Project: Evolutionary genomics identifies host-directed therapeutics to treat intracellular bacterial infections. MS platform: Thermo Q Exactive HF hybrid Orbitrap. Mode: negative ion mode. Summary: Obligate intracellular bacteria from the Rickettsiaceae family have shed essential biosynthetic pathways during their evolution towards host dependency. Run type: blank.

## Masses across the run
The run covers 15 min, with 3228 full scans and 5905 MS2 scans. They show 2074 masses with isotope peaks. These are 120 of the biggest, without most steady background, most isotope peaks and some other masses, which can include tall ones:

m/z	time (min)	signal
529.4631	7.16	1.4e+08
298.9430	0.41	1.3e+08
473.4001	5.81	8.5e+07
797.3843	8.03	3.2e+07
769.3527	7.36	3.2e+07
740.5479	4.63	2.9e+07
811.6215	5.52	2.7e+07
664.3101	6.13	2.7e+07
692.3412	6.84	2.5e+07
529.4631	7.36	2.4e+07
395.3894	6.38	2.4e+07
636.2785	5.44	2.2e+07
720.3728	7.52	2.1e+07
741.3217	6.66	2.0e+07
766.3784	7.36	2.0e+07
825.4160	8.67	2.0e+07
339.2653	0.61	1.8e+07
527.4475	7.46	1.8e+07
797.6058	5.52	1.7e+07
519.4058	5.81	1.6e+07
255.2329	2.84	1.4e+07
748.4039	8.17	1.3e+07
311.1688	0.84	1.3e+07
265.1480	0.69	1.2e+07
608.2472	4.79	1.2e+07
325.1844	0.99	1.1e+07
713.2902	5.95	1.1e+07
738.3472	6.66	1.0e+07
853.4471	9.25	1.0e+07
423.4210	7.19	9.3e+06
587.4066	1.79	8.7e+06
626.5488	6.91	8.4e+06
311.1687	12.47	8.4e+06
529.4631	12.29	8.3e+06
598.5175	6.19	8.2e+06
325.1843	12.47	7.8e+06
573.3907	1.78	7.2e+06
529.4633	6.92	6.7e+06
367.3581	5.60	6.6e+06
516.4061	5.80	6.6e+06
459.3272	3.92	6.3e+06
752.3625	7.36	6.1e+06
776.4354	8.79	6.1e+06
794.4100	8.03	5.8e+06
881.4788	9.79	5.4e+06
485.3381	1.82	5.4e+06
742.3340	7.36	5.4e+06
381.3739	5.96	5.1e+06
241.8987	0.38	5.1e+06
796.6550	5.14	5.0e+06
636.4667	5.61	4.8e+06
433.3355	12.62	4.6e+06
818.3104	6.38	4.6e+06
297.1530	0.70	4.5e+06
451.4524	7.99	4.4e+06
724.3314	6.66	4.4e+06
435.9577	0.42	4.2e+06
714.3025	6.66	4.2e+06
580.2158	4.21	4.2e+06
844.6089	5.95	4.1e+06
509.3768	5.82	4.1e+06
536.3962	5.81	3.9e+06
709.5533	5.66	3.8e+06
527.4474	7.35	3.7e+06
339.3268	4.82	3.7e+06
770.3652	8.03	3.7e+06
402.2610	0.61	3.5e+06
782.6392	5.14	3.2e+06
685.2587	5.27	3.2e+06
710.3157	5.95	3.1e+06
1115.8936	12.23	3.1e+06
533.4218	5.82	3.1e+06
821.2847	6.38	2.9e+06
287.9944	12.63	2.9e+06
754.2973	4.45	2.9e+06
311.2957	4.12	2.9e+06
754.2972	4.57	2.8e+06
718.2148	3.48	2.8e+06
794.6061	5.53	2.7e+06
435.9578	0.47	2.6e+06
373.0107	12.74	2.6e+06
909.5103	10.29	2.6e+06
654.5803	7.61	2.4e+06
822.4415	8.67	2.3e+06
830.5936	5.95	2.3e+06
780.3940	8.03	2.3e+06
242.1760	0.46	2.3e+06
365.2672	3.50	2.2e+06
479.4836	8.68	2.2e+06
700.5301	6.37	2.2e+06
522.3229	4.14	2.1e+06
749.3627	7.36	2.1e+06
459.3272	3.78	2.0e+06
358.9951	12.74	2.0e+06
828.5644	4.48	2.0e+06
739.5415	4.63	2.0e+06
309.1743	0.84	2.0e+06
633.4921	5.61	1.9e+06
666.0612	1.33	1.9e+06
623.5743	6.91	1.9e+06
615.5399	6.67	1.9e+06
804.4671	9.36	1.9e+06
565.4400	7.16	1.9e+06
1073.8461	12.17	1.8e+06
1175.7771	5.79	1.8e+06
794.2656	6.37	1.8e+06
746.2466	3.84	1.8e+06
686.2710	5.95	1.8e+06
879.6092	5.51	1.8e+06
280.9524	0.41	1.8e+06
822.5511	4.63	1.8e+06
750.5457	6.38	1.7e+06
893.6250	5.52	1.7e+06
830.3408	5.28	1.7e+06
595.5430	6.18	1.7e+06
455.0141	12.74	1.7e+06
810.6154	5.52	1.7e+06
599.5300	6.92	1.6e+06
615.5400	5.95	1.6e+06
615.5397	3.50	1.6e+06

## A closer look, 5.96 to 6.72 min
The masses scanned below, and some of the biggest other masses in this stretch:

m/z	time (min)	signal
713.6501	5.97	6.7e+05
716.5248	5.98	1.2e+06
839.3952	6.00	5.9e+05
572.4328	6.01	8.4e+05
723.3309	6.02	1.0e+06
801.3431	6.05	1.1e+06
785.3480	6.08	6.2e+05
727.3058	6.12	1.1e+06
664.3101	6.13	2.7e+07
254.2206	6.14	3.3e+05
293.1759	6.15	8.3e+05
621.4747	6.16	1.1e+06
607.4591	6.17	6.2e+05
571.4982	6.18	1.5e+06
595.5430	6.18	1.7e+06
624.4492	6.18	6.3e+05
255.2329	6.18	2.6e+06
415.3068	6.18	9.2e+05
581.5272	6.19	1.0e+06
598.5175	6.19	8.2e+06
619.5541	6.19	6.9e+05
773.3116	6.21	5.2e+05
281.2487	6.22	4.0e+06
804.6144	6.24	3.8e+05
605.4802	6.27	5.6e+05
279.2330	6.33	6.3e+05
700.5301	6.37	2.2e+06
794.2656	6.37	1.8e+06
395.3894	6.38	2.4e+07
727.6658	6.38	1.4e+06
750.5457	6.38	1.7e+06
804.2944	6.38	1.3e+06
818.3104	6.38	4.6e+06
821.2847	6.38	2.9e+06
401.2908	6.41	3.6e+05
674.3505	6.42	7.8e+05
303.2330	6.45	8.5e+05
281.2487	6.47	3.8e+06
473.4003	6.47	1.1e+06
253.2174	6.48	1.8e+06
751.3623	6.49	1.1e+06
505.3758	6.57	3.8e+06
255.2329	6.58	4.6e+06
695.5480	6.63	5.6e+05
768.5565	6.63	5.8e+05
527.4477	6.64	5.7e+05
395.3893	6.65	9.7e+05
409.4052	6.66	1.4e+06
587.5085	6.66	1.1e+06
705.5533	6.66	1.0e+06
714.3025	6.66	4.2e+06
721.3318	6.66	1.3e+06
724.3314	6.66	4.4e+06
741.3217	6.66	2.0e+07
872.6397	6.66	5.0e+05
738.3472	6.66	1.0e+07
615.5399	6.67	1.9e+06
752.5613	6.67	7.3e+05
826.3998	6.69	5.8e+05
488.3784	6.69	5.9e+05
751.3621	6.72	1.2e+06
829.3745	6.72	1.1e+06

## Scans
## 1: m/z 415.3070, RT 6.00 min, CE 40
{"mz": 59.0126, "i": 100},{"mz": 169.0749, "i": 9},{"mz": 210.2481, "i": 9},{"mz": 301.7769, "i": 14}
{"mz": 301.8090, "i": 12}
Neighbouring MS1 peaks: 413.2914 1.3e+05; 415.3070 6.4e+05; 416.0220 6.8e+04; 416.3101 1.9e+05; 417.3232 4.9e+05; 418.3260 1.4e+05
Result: Tentative composition C23H43O6-. This scan alone may not settle the call.

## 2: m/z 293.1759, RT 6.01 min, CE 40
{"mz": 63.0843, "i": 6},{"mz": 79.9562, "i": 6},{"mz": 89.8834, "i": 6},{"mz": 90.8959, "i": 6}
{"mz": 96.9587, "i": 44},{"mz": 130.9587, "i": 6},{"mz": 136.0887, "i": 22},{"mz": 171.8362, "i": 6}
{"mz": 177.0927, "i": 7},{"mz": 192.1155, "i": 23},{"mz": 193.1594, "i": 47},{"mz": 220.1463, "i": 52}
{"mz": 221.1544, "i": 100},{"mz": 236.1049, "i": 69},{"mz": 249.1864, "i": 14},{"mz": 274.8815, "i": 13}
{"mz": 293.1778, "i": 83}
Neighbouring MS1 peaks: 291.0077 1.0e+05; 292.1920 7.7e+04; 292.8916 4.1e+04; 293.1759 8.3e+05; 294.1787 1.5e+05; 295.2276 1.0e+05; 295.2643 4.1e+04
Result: Neutral losses: CO2 to 249.1864. Tentative formulas, best first: C17H25O4- 0.92. If C17H25O4-: fragments: 249.1864 C16H25O2-, 221.1544 C14H21O2-, 193.1594 C13H21O-, 177.0927 C11H13O2-. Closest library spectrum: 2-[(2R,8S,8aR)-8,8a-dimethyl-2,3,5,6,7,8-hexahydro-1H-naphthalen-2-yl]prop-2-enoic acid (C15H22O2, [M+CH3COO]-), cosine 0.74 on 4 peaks; too weak to name it.

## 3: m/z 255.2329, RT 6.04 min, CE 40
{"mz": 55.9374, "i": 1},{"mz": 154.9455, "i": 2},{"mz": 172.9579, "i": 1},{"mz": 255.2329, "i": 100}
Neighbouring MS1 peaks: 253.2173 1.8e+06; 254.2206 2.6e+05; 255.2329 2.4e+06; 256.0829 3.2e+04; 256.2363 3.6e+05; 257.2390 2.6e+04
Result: Tentative composition C16H31O2-.

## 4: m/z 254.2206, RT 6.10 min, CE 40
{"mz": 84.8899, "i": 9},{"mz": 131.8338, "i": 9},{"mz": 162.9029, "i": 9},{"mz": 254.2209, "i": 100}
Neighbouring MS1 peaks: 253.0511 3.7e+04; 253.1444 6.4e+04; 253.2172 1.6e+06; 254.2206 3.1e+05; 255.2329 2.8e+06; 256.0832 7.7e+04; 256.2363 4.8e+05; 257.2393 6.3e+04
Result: Tentative composition C16H29O2-. The selected precursor is its M+1 isotope peak.

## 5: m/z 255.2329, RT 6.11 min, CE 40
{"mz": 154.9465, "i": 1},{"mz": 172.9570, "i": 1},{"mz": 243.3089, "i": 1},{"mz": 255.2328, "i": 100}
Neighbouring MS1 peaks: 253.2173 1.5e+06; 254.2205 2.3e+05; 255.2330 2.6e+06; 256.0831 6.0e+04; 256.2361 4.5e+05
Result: Tentative composition C16H31O2-.

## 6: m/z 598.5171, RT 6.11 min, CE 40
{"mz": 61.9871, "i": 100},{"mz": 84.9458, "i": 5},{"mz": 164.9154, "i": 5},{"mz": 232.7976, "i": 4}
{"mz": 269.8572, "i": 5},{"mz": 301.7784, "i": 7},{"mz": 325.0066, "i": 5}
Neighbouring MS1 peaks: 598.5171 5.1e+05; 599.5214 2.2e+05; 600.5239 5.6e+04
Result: Likely inorganic or metal-containing ion.

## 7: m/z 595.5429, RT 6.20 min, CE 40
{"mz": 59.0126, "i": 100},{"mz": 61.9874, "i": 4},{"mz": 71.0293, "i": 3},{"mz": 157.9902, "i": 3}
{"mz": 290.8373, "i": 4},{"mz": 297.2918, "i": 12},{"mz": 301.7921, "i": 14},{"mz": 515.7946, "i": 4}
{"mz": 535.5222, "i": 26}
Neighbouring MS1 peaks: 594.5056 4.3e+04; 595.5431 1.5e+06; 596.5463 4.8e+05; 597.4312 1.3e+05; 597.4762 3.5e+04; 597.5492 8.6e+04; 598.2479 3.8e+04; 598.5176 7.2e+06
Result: Tentative composition C36H71N2O4-.

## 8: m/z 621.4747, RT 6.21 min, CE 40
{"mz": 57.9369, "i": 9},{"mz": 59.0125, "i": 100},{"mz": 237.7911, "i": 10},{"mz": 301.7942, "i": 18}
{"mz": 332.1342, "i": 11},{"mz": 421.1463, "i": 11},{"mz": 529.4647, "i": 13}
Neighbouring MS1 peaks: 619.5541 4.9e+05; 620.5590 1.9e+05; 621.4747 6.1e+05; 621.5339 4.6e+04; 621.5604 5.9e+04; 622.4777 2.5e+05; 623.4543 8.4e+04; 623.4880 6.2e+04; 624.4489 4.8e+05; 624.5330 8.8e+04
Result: Composition C37H65O7-; not identified further. This scan alone may not settle the call.

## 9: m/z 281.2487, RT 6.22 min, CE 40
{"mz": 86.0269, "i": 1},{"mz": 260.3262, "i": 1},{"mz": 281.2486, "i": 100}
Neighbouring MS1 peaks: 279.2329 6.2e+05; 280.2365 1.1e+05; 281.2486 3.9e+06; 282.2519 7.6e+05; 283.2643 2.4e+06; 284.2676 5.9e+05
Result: Tentative composition C18H33O2-. This scan alone may not settle the call.

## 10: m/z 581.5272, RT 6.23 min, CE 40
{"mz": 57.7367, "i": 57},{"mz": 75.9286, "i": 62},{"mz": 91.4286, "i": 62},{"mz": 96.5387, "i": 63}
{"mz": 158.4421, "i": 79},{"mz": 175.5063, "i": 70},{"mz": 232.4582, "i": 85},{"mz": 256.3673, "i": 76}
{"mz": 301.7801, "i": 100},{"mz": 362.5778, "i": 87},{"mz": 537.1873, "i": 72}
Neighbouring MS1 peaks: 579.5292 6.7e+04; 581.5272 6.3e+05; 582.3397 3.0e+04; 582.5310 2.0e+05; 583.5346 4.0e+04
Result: Appears at about the same time as scan 7, and together they fit one molecule, C34H68N2O2, as [M+CH3COO]- there and [M+HCOO]- here. The ion is then C35H69N2O4-.

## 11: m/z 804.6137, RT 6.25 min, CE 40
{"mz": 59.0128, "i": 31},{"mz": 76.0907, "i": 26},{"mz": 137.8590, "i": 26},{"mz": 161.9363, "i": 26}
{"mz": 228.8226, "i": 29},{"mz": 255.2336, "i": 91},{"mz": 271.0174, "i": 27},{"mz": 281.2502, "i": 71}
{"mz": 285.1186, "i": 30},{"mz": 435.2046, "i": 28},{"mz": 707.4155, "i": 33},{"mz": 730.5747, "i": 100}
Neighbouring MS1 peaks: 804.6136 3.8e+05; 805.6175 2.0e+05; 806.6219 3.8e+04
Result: Likely the lipid PC O-34:1 (C42H84NO7P, [M+CH3COO]-).

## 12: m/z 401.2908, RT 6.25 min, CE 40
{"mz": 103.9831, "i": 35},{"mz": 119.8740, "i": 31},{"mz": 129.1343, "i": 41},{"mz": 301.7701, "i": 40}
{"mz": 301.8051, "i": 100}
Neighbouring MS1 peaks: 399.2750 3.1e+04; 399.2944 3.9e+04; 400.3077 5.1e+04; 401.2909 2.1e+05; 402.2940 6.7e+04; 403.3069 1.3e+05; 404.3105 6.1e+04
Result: Tentative composition C22H41O6-. This scan alone may not settle the call. Some main peaks are unassigned, so the spectrum may be mixed.

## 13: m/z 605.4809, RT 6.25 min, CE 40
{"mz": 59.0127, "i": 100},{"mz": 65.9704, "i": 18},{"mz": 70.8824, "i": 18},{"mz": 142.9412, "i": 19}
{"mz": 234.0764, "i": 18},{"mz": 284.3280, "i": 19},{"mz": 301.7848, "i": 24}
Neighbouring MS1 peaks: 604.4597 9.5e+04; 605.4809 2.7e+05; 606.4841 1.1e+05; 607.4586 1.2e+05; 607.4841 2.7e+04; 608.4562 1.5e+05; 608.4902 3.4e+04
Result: Tentative composition C37H65O6-. This scan alone may not settle the call. Some main peaks are unassigned, so the spectrum may be mixed.

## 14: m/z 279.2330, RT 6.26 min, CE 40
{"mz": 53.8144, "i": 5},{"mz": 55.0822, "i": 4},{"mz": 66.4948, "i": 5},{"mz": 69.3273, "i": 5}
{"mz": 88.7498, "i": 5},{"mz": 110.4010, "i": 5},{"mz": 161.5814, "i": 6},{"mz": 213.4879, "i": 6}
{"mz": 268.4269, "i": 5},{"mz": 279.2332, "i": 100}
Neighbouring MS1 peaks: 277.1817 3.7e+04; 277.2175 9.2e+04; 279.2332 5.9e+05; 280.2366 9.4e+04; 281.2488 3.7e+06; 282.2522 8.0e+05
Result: Tentative composition C18H31O2-. This scan alone may not settle the call.

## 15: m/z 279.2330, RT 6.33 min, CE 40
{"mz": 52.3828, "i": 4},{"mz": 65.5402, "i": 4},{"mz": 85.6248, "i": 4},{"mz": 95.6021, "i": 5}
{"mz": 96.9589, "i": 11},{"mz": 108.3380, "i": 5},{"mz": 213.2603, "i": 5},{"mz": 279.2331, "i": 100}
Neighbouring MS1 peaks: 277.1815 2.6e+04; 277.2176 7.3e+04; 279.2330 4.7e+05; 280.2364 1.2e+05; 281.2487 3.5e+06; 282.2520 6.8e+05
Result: Tentative composition C18H31O2-. May be an in-source fragment.

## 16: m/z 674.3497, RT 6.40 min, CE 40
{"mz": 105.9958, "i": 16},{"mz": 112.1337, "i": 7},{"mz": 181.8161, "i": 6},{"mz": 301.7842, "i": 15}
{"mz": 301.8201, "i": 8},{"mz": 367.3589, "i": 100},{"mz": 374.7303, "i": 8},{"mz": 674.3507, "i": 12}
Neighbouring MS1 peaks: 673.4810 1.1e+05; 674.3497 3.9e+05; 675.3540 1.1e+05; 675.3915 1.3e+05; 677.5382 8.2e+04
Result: Tentative formulas, best first: C43H48NO6- 0.27. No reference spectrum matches.

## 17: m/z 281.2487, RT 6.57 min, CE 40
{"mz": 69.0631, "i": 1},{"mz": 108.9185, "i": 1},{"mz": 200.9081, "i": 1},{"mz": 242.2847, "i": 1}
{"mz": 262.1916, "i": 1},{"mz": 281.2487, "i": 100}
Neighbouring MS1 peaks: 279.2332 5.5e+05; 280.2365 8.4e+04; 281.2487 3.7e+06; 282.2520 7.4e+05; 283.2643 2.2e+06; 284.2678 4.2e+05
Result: Tentative composition C18H33O2-.

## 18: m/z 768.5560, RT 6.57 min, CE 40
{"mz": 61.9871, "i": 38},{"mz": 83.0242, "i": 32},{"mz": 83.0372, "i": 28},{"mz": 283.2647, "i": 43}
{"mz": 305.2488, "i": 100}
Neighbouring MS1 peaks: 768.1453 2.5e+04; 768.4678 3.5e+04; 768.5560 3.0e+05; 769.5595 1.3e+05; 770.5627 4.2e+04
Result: Tentative composition C43H79NO8P-.
Fragment ions: 283.2647: C18H35O2-; 305.2488: C20H33O2-

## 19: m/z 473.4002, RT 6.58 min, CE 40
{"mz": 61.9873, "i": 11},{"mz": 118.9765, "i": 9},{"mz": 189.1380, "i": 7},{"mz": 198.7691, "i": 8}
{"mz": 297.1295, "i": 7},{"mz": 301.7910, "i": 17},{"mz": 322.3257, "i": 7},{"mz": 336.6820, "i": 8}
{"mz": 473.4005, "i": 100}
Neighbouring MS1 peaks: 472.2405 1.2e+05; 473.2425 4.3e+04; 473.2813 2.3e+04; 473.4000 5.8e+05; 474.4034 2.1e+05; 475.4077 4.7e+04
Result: Tentative composition C31H53O3-. This scan alone may not settle the call.

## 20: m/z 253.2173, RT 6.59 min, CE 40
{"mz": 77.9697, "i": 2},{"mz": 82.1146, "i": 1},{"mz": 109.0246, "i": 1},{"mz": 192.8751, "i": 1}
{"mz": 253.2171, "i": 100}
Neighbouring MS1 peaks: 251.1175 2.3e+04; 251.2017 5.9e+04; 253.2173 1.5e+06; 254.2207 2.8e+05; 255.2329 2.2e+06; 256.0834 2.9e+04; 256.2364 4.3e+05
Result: Tentative composition C16H29O2-.

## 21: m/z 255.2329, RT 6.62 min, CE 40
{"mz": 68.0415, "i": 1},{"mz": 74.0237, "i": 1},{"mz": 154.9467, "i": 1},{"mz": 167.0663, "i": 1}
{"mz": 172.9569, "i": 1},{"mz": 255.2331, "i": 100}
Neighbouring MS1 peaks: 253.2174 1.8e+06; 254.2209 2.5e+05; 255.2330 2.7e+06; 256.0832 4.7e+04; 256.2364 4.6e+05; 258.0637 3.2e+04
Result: Tentative composition C16H31O2-.

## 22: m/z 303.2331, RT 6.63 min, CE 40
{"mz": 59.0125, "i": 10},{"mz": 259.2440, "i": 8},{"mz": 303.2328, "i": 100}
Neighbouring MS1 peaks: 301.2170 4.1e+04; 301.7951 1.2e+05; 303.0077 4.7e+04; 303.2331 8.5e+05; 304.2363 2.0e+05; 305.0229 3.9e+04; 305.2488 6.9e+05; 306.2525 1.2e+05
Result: Composition C20H31O2-; not identified further. This scan alone may not settle the call.

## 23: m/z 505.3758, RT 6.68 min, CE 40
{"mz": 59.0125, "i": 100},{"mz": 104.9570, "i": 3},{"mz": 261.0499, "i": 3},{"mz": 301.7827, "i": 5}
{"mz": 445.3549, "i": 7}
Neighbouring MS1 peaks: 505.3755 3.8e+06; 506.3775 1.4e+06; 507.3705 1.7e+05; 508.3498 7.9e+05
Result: Tentative formulas, best first: C28H49N4O4- 0.54. Top candidate: [M-H]- of C28H50N4O4. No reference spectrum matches.

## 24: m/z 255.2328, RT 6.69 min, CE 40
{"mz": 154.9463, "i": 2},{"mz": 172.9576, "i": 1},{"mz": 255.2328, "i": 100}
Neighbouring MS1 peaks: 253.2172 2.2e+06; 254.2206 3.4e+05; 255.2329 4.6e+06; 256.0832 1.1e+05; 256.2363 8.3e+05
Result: C16H31O2-; most likely C16H32O2 as [M-H]-. No structure assigned.

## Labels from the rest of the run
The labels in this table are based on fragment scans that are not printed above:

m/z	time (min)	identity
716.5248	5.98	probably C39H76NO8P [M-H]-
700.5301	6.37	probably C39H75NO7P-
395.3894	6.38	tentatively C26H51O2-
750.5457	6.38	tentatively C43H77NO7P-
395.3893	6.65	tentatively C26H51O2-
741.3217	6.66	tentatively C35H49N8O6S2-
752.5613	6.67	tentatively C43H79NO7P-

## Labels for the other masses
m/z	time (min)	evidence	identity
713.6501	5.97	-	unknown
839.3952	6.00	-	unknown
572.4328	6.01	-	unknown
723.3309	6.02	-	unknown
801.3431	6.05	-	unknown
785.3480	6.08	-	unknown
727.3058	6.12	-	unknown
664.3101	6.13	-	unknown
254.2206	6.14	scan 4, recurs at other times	perhaps an isotope peak of C16H29O2- (perhaps background, or a peak's tail)
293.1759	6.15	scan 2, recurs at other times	unknown (perhaps background, or a peak's tail)
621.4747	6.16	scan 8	probably C37H65O7-, which with 607.4591 and 624.4492 fits [M+CH3COO]- of C35H62O5
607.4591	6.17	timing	probably [M+HCOO]- of the molecule that gives 621.4747 (C35H62O5)
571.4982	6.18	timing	probably [M+Cl]- of the molecule that gives 595.5430 (tentatively C34H68N2O2)
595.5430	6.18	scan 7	tentatively C36H71N2O4-, which with 581.5272, 571.4982 and 598.5175 fits [M+CH3COO]- of C34H68N2O2
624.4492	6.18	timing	probably [M+NO3]- of the molecule that gives 621.4747 (C35H62O5)
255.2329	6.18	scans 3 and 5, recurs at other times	tentatively C16H31O2- (perhaps background, or a peak's tail)
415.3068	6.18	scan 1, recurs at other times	tentatively C23H43O6- (perhaps background, or a peak's tail)
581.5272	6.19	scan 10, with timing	probably [M+HCOO]- of the molecule that gives 595.5430 (tentatively C34H68N2O2)
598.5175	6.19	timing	probably [M+NO3]- of the molecule that gives 595.5430 (tentatively C34H68N2O2)
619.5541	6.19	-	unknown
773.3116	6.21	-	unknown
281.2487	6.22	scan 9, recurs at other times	tentatively C18H33O2- (perhaps background, or a peak's tail)
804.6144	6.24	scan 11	likely PC O-34:1, C42H84NO7P [M+CH3COO]-
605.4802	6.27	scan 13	tentatively C37H65O6- (the spectrum may be mixed)
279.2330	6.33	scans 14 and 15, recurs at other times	tentatively C18H31O2- (perhaps background, or a peak's tail)
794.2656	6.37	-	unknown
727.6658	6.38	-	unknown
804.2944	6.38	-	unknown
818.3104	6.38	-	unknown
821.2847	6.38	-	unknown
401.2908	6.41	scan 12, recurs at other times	tentatively C22H41O6- (the spectrum may be mixed) (perhaps background, or a peak's tail)
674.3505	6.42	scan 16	unknown
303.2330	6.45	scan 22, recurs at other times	probably C20H31O2- (perhaps background, or a peak's tail)
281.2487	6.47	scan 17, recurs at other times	tentatively C18H33O2- (perhaps background, or a peak's tail)
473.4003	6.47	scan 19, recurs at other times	tentatively C31H53O3- (perhaps background, or a peak's tail)
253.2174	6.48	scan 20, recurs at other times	tentatively C16H29O2- (perhaps background, or a peak's tail)
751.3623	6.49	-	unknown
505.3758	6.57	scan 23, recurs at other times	unknown (perhaps background, or a peak's tail)
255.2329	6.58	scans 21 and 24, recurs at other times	probably C16H32O2 [M-H]- (perhaps background, or a peak's tail)
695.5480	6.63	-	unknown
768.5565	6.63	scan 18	tentatively C43H79NO8P-
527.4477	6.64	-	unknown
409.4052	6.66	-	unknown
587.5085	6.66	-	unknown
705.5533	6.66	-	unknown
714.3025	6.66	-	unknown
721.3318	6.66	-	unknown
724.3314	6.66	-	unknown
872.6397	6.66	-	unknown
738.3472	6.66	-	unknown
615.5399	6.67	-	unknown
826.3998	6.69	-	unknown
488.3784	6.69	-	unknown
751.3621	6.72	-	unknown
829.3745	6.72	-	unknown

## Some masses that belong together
- At 6.16 min, 3 masses probably come from one molecule, C35H62O5: 621.4747 [M+CH3COO]-, 607.4591 [M+HCOO]- and 624.4492 [M+NO3]-.
- At 6.18 min, 4 masses probably come from one molecule, C34H68N2O2: 595.5430 [M+CH3COO]-, 581.5272 [M+HCOO]-, 571.4982 [M+Cl]- and 598.5175 [M+NO3]-.